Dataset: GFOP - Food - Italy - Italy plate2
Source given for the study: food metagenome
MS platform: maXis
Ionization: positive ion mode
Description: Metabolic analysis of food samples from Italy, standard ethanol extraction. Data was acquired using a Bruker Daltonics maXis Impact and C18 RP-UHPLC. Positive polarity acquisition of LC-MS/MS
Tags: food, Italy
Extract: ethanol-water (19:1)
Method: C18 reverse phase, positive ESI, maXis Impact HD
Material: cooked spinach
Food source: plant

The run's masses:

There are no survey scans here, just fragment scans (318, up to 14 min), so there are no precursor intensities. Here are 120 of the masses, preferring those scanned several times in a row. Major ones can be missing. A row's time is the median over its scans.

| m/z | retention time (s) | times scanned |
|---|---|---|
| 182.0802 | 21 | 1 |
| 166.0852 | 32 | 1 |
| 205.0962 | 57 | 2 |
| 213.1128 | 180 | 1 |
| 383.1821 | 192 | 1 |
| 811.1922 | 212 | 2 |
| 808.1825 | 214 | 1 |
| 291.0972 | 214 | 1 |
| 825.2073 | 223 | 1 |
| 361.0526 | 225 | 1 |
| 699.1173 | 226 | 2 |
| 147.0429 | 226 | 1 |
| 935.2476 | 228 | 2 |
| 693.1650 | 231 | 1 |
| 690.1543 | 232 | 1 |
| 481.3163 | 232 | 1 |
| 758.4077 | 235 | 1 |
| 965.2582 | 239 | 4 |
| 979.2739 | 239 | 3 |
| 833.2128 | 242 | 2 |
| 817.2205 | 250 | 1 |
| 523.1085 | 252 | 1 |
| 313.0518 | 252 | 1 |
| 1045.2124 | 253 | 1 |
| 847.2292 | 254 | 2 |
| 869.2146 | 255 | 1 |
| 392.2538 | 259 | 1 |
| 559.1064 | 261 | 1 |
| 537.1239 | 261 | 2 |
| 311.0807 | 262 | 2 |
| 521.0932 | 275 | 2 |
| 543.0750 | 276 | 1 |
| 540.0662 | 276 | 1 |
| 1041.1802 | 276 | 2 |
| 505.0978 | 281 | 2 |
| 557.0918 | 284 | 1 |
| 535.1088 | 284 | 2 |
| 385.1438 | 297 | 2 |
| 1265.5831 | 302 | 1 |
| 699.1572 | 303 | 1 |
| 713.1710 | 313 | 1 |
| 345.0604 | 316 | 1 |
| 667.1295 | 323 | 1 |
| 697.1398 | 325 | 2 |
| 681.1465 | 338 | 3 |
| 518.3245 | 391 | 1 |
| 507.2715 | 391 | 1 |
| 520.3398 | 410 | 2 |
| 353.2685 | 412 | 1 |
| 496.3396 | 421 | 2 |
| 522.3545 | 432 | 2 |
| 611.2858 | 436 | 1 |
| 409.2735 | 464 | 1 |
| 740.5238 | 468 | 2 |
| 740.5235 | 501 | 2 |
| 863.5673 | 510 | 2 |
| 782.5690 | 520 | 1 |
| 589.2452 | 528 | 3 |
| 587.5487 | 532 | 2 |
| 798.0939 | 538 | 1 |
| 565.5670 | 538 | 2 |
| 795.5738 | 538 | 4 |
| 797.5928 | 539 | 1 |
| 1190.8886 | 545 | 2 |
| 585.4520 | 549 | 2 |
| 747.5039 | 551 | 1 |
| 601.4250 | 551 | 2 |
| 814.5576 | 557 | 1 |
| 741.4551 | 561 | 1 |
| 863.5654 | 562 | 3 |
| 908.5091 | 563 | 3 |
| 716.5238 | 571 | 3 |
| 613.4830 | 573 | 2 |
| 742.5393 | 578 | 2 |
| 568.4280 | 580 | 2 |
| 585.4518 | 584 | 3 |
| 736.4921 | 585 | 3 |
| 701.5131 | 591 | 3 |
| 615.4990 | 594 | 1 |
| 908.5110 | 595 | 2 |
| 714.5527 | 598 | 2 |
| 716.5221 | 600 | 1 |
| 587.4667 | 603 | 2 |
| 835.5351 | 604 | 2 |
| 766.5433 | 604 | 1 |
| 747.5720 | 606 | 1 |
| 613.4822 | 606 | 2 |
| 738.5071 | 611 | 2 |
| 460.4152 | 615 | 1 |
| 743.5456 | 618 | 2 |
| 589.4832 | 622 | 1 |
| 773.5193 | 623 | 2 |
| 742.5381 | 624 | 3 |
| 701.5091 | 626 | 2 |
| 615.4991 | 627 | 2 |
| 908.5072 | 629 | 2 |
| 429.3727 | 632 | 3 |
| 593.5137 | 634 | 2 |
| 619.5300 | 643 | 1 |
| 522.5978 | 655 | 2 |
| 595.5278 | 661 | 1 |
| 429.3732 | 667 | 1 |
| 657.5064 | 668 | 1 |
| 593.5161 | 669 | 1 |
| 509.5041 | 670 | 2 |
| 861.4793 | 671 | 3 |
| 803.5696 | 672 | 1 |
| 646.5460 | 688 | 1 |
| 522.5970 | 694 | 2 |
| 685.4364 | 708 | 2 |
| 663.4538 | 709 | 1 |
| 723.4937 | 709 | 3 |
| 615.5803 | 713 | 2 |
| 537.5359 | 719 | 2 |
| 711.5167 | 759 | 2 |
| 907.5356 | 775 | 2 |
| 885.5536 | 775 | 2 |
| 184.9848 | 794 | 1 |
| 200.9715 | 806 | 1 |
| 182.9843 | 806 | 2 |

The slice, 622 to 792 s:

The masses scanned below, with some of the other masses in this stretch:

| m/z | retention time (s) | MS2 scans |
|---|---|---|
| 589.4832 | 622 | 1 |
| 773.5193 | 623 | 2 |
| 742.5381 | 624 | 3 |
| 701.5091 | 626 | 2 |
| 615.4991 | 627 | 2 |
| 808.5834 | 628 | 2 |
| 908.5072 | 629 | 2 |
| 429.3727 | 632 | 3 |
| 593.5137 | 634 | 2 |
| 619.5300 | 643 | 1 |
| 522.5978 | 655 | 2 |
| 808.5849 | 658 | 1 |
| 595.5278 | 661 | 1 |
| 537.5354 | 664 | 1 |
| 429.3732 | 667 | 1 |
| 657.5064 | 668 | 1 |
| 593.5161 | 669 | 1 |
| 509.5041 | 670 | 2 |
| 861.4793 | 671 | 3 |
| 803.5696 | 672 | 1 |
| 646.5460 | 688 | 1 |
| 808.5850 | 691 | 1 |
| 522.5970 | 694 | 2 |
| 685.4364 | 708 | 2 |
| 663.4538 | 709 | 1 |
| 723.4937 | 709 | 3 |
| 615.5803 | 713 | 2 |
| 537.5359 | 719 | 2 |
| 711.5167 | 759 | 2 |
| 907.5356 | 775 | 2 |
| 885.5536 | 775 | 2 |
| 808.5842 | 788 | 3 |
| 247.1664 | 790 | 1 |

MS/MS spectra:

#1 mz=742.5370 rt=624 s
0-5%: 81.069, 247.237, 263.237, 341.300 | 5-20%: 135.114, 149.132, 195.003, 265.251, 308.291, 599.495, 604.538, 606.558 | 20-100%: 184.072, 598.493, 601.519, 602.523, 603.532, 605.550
The ion is C41H77NO8P+. (p = 0.98).
Assigned peaks:
  605.550: C39H73O4+
  603.532: C39H71O4+
  601.519: C39H69O4+
  598.493: C35H69NO4P+
  265.251: C18H33O+
  195.003: C5H8O6P+
  184.072: C5H15NO4P+
  149.132: C11H17+
  81.069: C6H9+

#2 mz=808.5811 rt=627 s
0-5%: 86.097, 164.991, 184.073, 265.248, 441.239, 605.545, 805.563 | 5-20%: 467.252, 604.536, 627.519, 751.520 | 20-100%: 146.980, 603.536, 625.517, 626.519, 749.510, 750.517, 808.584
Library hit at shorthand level: PC 36:2 | C44H84NO8P | [M+Na]+.
Assigned peaks:
  808.584: C44H84NNaO8P+ precursor
  625.517: C41H69O4+
  146.980: C2H5NaO4P+
  86.097: C5H12N+

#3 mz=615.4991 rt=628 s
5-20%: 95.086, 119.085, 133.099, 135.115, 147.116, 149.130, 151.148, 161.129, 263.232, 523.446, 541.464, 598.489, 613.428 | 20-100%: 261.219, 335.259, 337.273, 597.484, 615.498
Ion formula probably C39H67O5+.
Assigned peaks:
  615.498: C39H67O5+ precursor
  597.484: C39H65O4+
  523.446: C36H59O2+
  337.273: C21H37O3+
  261.219: C18H29O+
  151.148: C11H19+
  147.116: C11H15+
  135.115: C10H15+
  119.085: C9H11+
  95.086: C7H11+

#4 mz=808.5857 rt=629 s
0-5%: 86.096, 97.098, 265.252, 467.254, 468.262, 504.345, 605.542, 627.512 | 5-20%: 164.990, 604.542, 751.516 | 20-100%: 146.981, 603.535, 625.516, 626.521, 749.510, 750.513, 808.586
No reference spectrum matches. Formula: undetermined. Mass differences fit C3H9N to 749.510. By mass alone: 86.096 C5H12N+.

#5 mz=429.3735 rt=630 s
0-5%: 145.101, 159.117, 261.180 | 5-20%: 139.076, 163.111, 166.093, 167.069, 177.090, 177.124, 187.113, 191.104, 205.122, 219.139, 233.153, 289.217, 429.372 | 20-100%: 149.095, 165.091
The ion is C29H49O2+. (p = 0.99).
Possible structures (probability):
  Cc1c(C)c2c(c(C)c1O)C=CC(C)(CCCC(C)CCCC(C)CCCC(C)C)O2 as [M+H]+: 0.12
  Tocopherylquinone, CC1=C(C)C(=O)C(CCC(C)(O)CCCC(C)CCCC(C)CCCC(C)C)=C(C)C1=O as [M+H-H2O]+: 0.09
  Cc1c(C)c2c(c(C)c1O)CCC(C)(CCCC(C)CCCC(C)CCCC(C)(C)O)O2 as [M+H-H2O]+: 0.04
  13-hydroxy-alpha-tocopherol, Cc1c(C)c2c(c(C)c1O)CCC(C)(CCCC(C)CCCC(C)CCCC(C)CO)O2 as [M+H-H2O]+: 0.03
  other: 0.72
Assigned peaks:
  429.372: C29H49O2+ precursor
  233.153: C15H21O2+
  205.122: C13H17O2+
  177.090: C11H13O2+
  165.091: C10H13O2+
  163.111: C11H15O+
  149.095: C10H13O+
  145.101: C11H13+

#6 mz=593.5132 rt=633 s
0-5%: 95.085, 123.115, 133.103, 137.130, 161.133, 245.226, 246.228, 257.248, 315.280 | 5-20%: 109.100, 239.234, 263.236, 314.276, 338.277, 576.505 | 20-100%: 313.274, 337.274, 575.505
Likely formula C37H68O5 ([M+H]+, ion C37H69O5+). (p = 1.00).
Assigned peaks:
  337.274: C21H37O3+
  313.274: C19H37O3+
  263.236: C18H31O+
  109.100: C8H13+
  95.085: C7H11+

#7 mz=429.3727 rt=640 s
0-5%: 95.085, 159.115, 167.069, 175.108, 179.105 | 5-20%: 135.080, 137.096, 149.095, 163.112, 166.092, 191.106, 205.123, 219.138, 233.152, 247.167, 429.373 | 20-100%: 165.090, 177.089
Ion formula probably C29H49O2+. (p = 0.58).
Assigned peaks:
  429.373: C29H49O2+ precursor
  247.167: C16H23O2+
  233.152: C15H21O2+
  219.138: C14H19O2+
  191.106: C12H15O2+
  179.105: C11H15O2+
  177.089: C11H13O2+
  165.090: C10H13O2+
  159.115: C12H15+
  149.095: C10H13O+
  137.096: C9H13O+
  135.080: C9H11O+

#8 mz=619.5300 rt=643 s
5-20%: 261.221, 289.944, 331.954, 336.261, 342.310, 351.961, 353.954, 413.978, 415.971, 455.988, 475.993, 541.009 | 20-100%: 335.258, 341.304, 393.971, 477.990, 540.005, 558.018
The ion is C39H71O5+. Some main peaks are unassigned, so the spectrum may be mixed.

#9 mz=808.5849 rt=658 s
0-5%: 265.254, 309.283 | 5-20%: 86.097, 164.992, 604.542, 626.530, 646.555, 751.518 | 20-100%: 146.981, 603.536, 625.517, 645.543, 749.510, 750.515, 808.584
C44H84NO8P, [M+Na]+: PC 36:2 or an isomer (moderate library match).
Assigned peaks:
  808.584: C44H84NNaO8P+ precursor
  750.515: C41H76NaO8P+•
  146.981: C2H5NaO4P+

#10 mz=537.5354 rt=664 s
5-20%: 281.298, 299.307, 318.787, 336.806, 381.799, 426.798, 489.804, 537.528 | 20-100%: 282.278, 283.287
[M+H]+ of C34H68N2O2; a weak lead is N-[2-(hexadecanoylamino)ethyl]hexadecanamide, CCCCCCCCCCCCCCCC(=O)NCCNC(=O)CCCCCCCCCCCCCCC or something close to it. (p = 0.66).
Assigned peaks:
  537.528: C34H69N2O2+ precursor
  282.278: C18H36NO+

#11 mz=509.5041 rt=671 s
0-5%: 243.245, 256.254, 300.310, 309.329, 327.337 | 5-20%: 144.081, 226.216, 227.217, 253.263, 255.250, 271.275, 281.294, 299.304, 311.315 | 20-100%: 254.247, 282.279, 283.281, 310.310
[M+H]+ of C32H64N2O2; a weak lead is N-[2-(tetradecanoylamino)ethyl]hexadecanamide, CCCCCCCCCCCCCCCC(=O)NCCNC(=O)CCCCCCCCCCCCC or something close to it. (p = 0.50).
Assigned peaks:
  310.310: C20H40NO+
  299.304: C18H39N2O+
  282.279: C18H36NO+
  281.294: C18H37N2+
  254.247: C16H32NO+
  253.263: C16H33N2+
  226.216: C14H28NO+

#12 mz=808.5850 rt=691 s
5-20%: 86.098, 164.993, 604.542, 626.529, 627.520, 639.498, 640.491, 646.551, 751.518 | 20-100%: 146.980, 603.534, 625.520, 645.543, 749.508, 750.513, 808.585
Tentative: PC 36:2 (C44H84NO8P, [M+Na]+).
Assigned peaks:
  808.585: C44H84NNaO8P+ precursor
  749.508: C41H75NaO8P+
  146.980: C2H5NaO4P+

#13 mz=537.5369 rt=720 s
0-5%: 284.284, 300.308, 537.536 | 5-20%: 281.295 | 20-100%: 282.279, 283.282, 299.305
Ion formula probably C34H69N2O2+. This spectrum alone may not be enough to confirm it. (p = 0.57).
Possible structures for C34H68N2O2 [M+H]+ (probability):
  N-[2-(hexadecanoylamino)ethyl]hexadecanamide, CCCCCCCCCCCCCCCC(=O)NCCNC(=O)CCCCCCCCCCCCCCC: 0.36
  other: 0.64
Assigned peaks:
  537.536: C34H69N2O2+ precursor
  299.305: C18H39N2O+
  282.279: C18H36NO+
  281.295: C18H37N2+

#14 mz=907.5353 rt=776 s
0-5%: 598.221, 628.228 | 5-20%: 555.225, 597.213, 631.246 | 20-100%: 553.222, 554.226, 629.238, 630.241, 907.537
Ion formula probably C55H72N4NaO6+. (p = 0.51).
Possible structures for C55H72N4O6 [M+Na]+ (probability):
  Pheophytin-b, C=Cc1c(C)c2cc3nc(c4c5[nH]c(cc6nc(cc1[nH]2)C(C=O)=C6CC)c(C)c5C(=O)C4C(=O)OC)C(CCC(=O)OCC=C(C)CCCC(C)CCCC(C)CCCC(C)C)C3C: 0.13
  other: 0.87
Assigned peaks:
  907.537: C55H72N4NaO6+ precursor
  553.222: C35H29N4O3+

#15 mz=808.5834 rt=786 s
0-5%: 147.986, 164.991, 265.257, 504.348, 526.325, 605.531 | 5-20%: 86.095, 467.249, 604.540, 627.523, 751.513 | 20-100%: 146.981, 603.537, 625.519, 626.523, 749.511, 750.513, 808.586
[M+Na]+ of PC 18:1_18:1, C44H84NO8P; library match, given at the level the spectrum supports. Double-bond positions are not determined.
Assigned peaks:
  808.586: C44H84NNaO8P+ precursor
  625.519: C41H69O4+
  146.981: C2H5NaO4P+
  86.095: C5H12N+

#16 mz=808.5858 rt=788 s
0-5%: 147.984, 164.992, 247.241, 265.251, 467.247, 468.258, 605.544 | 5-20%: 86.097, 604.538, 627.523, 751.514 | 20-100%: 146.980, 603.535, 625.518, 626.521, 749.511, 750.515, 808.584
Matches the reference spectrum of PC 36:2: C44H84NO8P, ion [M+Na]+.
Assigned peaks:
  808.584: C44H84NNaO8P+ precursor
  750.515: C41H76NaO8P+•
  625.518: C41H69O4+
  146.980: C2H5NaO4P+

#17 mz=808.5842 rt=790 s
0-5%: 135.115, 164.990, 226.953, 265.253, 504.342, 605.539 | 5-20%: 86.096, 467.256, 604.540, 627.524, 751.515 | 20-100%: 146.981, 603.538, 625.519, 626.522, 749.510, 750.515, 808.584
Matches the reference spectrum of PC 36:2: C44H84NO8P, ion [M+Na]+.
Assigned peaks:
  808.584: C44H84NNaO8P+ precursor
  625.519: C41H69O4+
  146.981: C2H5NaO4P+
  86.096: C5H12N+

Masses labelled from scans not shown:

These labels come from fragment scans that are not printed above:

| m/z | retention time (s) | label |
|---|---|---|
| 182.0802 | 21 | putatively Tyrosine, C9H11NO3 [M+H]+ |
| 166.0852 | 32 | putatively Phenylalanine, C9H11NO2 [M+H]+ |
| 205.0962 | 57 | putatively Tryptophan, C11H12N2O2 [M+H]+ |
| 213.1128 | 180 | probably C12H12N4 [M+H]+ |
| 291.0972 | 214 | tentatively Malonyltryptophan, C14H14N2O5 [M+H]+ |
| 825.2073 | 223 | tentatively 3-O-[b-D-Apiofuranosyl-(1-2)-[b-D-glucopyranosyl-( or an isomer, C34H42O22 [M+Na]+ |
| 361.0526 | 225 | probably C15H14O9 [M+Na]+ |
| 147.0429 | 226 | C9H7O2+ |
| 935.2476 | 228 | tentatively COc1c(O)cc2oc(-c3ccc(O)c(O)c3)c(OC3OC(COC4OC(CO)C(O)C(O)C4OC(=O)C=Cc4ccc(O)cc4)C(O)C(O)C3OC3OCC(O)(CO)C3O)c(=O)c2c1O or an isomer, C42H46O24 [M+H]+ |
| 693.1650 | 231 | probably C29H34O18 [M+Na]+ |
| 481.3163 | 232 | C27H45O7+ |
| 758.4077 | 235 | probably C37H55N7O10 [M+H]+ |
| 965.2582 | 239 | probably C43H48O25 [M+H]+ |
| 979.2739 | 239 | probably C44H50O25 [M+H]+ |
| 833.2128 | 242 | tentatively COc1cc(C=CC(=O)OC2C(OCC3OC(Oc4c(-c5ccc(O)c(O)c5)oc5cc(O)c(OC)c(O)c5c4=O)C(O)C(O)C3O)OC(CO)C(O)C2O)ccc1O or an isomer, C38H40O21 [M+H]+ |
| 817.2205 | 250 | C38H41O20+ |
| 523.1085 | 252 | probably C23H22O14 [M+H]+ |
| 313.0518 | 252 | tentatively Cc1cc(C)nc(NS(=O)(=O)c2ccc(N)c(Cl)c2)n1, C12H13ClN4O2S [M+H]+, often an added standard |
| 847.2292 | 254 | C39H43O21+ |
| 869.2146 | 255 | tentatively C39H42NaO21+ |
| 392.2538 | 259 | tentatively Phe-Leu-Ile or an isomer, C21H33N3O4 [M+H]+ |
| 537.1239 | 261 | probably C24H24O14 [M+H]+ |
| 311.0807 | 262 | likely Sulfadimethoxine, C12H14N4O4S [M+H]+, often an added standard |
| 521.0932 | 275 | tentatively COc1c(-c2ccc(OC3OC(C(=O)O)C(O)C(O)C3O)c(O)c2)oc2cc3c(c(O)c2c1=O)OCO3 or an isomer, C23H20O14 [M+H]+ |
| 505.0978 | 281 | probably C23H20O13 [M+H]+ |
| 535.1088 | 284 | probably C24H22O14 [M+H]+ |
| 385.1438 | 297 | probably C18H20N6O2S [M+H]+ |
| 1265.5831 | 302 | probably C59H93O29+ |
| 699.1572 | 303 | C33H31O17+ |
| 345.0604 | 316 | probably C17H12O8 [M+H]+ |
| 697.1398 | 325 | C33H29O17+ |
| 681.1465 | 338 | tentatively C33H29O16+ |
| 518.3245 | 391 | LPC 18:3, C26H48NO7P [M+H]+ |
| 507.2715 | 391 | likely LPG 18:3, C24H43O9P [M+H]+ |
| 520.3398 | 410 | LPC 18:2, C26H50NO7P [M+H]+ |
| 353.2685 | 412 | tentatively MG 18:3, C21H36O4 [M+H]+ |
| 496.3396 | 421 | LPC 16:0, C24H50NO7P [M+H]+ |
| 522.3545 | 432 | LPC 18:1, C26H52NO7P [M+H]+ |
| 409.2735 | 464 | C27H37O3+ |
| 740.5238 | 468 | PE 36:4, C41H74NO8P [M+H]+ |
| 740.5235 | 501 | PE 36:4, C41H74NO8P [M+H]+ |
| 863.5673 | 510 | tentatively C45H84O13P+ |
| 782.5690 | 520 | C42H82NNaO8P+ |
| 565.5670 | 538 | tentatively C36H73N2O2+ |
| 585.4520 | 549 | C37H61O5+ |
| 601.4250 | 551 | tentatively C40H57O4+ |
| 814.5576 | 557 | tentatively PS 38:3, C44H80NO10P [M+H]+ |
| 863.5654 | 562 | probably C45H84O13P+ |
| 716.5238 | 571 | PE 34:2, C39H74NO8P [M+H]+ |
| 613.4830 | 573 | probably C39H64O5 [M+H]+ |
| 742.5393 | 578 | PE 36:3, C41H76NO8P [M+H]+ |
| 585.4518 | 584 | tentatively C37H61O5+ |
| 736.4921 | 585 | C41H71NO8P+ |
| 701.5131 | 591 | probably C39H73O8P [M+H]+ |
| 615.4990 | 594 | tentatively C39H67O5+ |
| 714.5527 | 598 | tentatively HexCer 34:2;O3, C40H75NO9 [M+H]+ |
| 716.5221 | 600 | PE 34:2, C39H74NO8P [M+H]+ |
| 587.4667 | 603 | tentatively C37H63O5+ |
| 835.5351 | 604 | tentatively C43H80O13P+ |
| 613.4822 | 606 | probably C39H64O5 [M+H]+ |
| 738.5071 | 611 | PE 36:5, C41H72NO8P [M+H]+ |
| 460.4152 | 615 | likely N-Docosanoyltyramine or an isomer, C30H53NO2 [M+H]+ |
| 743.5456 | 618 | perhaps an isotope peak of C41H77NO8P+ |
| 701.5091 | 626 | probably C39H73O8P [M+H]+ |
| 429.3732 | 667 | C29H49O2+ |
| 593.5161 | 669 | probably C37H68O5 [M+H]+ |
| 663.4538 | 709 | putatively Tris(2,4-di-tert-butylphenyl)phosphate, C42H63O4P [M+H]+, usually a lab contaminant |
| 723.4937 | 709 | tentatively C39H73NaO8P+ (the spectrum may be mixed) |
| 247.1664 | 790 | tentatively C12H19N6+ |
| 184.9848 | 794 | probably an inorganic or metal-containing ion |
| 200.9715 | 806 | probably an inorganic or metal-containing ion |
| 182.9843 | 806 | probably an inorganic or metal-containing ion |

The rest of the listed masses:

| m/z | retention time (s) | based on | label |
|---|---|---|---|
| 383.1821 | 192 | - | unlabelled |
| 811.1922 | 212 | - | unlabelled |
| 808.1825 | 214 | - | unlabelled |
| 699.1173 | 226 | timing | probably [2M+Na]+ of the molecule that gives 361.0526 (C15H14O9) |
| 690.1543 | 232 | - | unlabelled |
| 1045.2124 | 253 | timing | probably [2M+H]+ of the molecule that gives 523.1085 (C23H22O14) |
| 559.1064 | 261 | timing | probably [M+Na]+ of the molecule that gives 537.1239 (C24H24O14) |
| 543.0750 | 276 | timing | probably [M+Na]+ of the molecule that gives 521.0932 (C23H20O14) |
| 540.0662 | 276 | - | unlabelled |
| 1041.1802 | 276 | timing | probably [2M+H]+ of the molecule that gives 521.0932 (C23H20O14) |
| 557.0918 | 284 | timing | probably [M+Na]+ of the molecule that gives 535.1088 (C24H22O14) |
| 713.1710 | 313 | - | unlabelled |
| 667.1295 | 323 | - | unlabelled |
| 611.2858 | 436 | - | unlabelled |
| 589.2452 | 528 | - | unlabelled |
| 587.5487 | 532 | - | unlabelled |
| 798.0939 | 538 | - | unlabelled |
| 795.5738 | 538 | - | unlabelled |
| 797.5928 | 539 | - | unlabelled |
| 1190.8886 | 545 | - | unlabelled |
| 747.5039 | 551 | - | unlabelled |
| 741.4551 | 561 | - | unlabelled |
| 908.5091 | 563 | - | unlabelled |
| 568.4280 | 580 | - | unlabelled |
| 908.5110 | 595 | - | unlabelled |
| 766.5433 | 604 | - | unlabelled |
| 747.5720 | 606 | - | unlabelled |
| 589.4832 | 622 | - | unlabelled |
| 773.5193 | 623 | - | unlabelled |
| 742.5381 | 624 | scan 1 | C41H77NO8P+ |
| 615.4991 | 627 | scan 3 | tentatively C39H67O5+ |
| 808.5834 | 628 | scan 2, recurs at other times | putatively PC 36:2, C44H84NO8P [M+Na]+ (perhaps background, or a peak's tail) |
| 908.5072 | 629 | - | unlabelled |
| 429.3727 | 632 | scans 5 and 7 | C29H49O2+ |
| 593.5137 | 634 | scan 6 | probably C37H68O5 [M+H]+ |
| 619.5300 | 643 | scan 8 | probably C39H71O5+ (the spectrum may be mixed) |
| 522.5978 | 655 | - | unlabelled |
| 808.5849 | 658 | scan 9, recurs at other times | tentatively PC 36:2 or an isomer, C44H84NO8P [M+Na]+ (perhaps background, or a peak's tail) |
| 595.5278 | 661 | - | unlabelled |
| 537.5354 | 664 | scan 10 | tentatively N-[2-(hexadecanoylamino)ethyl]hexadecanamide or an isomer, C34H68N2O2 [M+H]+, usually a lab contaminant |
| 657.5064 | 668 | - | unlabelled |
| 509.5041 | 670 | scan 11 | tentatively N-[2-(tetradecanoylamino)ethyl]hexadecanamide or an isomer, C32H64N2O2 [M+H]+, usually a lab contaminant |
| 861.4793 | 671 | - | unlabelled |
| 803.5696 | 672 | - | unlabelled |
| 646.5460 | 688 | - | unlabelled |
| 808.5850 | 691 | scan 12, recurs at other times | tentatively PC 36:2 or an isomer, C44H84NO8P [M+Na]+ (perhaps background, or a peak's tail) |
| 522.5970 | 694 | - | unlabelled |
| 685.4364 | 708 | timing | probably [M+Na]+ of the molecule that gives 663.4538 (putatively Tris(2,4-di-tert-butylphenyl)phosphate), usually a lab contaminant |
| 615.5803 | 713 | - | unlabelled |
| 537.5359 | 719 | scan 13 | tentatively C34H69N2O2+ |
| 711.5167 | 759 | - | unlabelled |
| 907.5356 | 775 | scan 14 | tentatively C55H72N4NaO6+ |
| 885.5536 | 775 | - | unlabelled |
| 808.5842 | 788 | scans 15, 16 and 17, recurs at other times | putatively PC 18:1_18:1, C44H84NO8P [M+Na]+ (perhaps background, or a peak's tail) |

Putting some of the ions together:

- At 225 s, 2 masses probably come from one molecule, C15H14O9: 361.0526 [M+Na]+ and 699.1173 [2M+Na]+.
- At 252 s, 2 masses probably come from one molecule, C23H22O14: 523.1085 [M+H]+ and 1045.2124 [2M+H]+.
- At 261 s, 2 masses probably come from one molecule, C24H24O14: 537.1239 [M+H]+ and 559.1064 [M+Na]+.
- At 275 s, 3 masses probably come from one molecule, tentatively COc1c(-c2ccc(OC3OC(C(=O)O)C(O)C(O)C3O)c(O)c2)oc2cc3c(c(O)c2c1=O)OCO3 or an isomer (C23H20O14): 521.0932 [M+H]+, 543.0750 [M+Na]+ and 1041.1802 [2M+H]+.
- At 284 s, 2 masses probably come from one molecule, C24H22O14: 535.1088 [M+H]+ and 557.0918 [M+Na]+.
- At 709 s, 2 masses probably come from one molecule, putatively Tris(2,4-di-tert-butylphenyl)phosphate (C42H63O4P), usually a lab contaminant: 663.4538 [M+H]+ and 685.4364 [M+Na]+.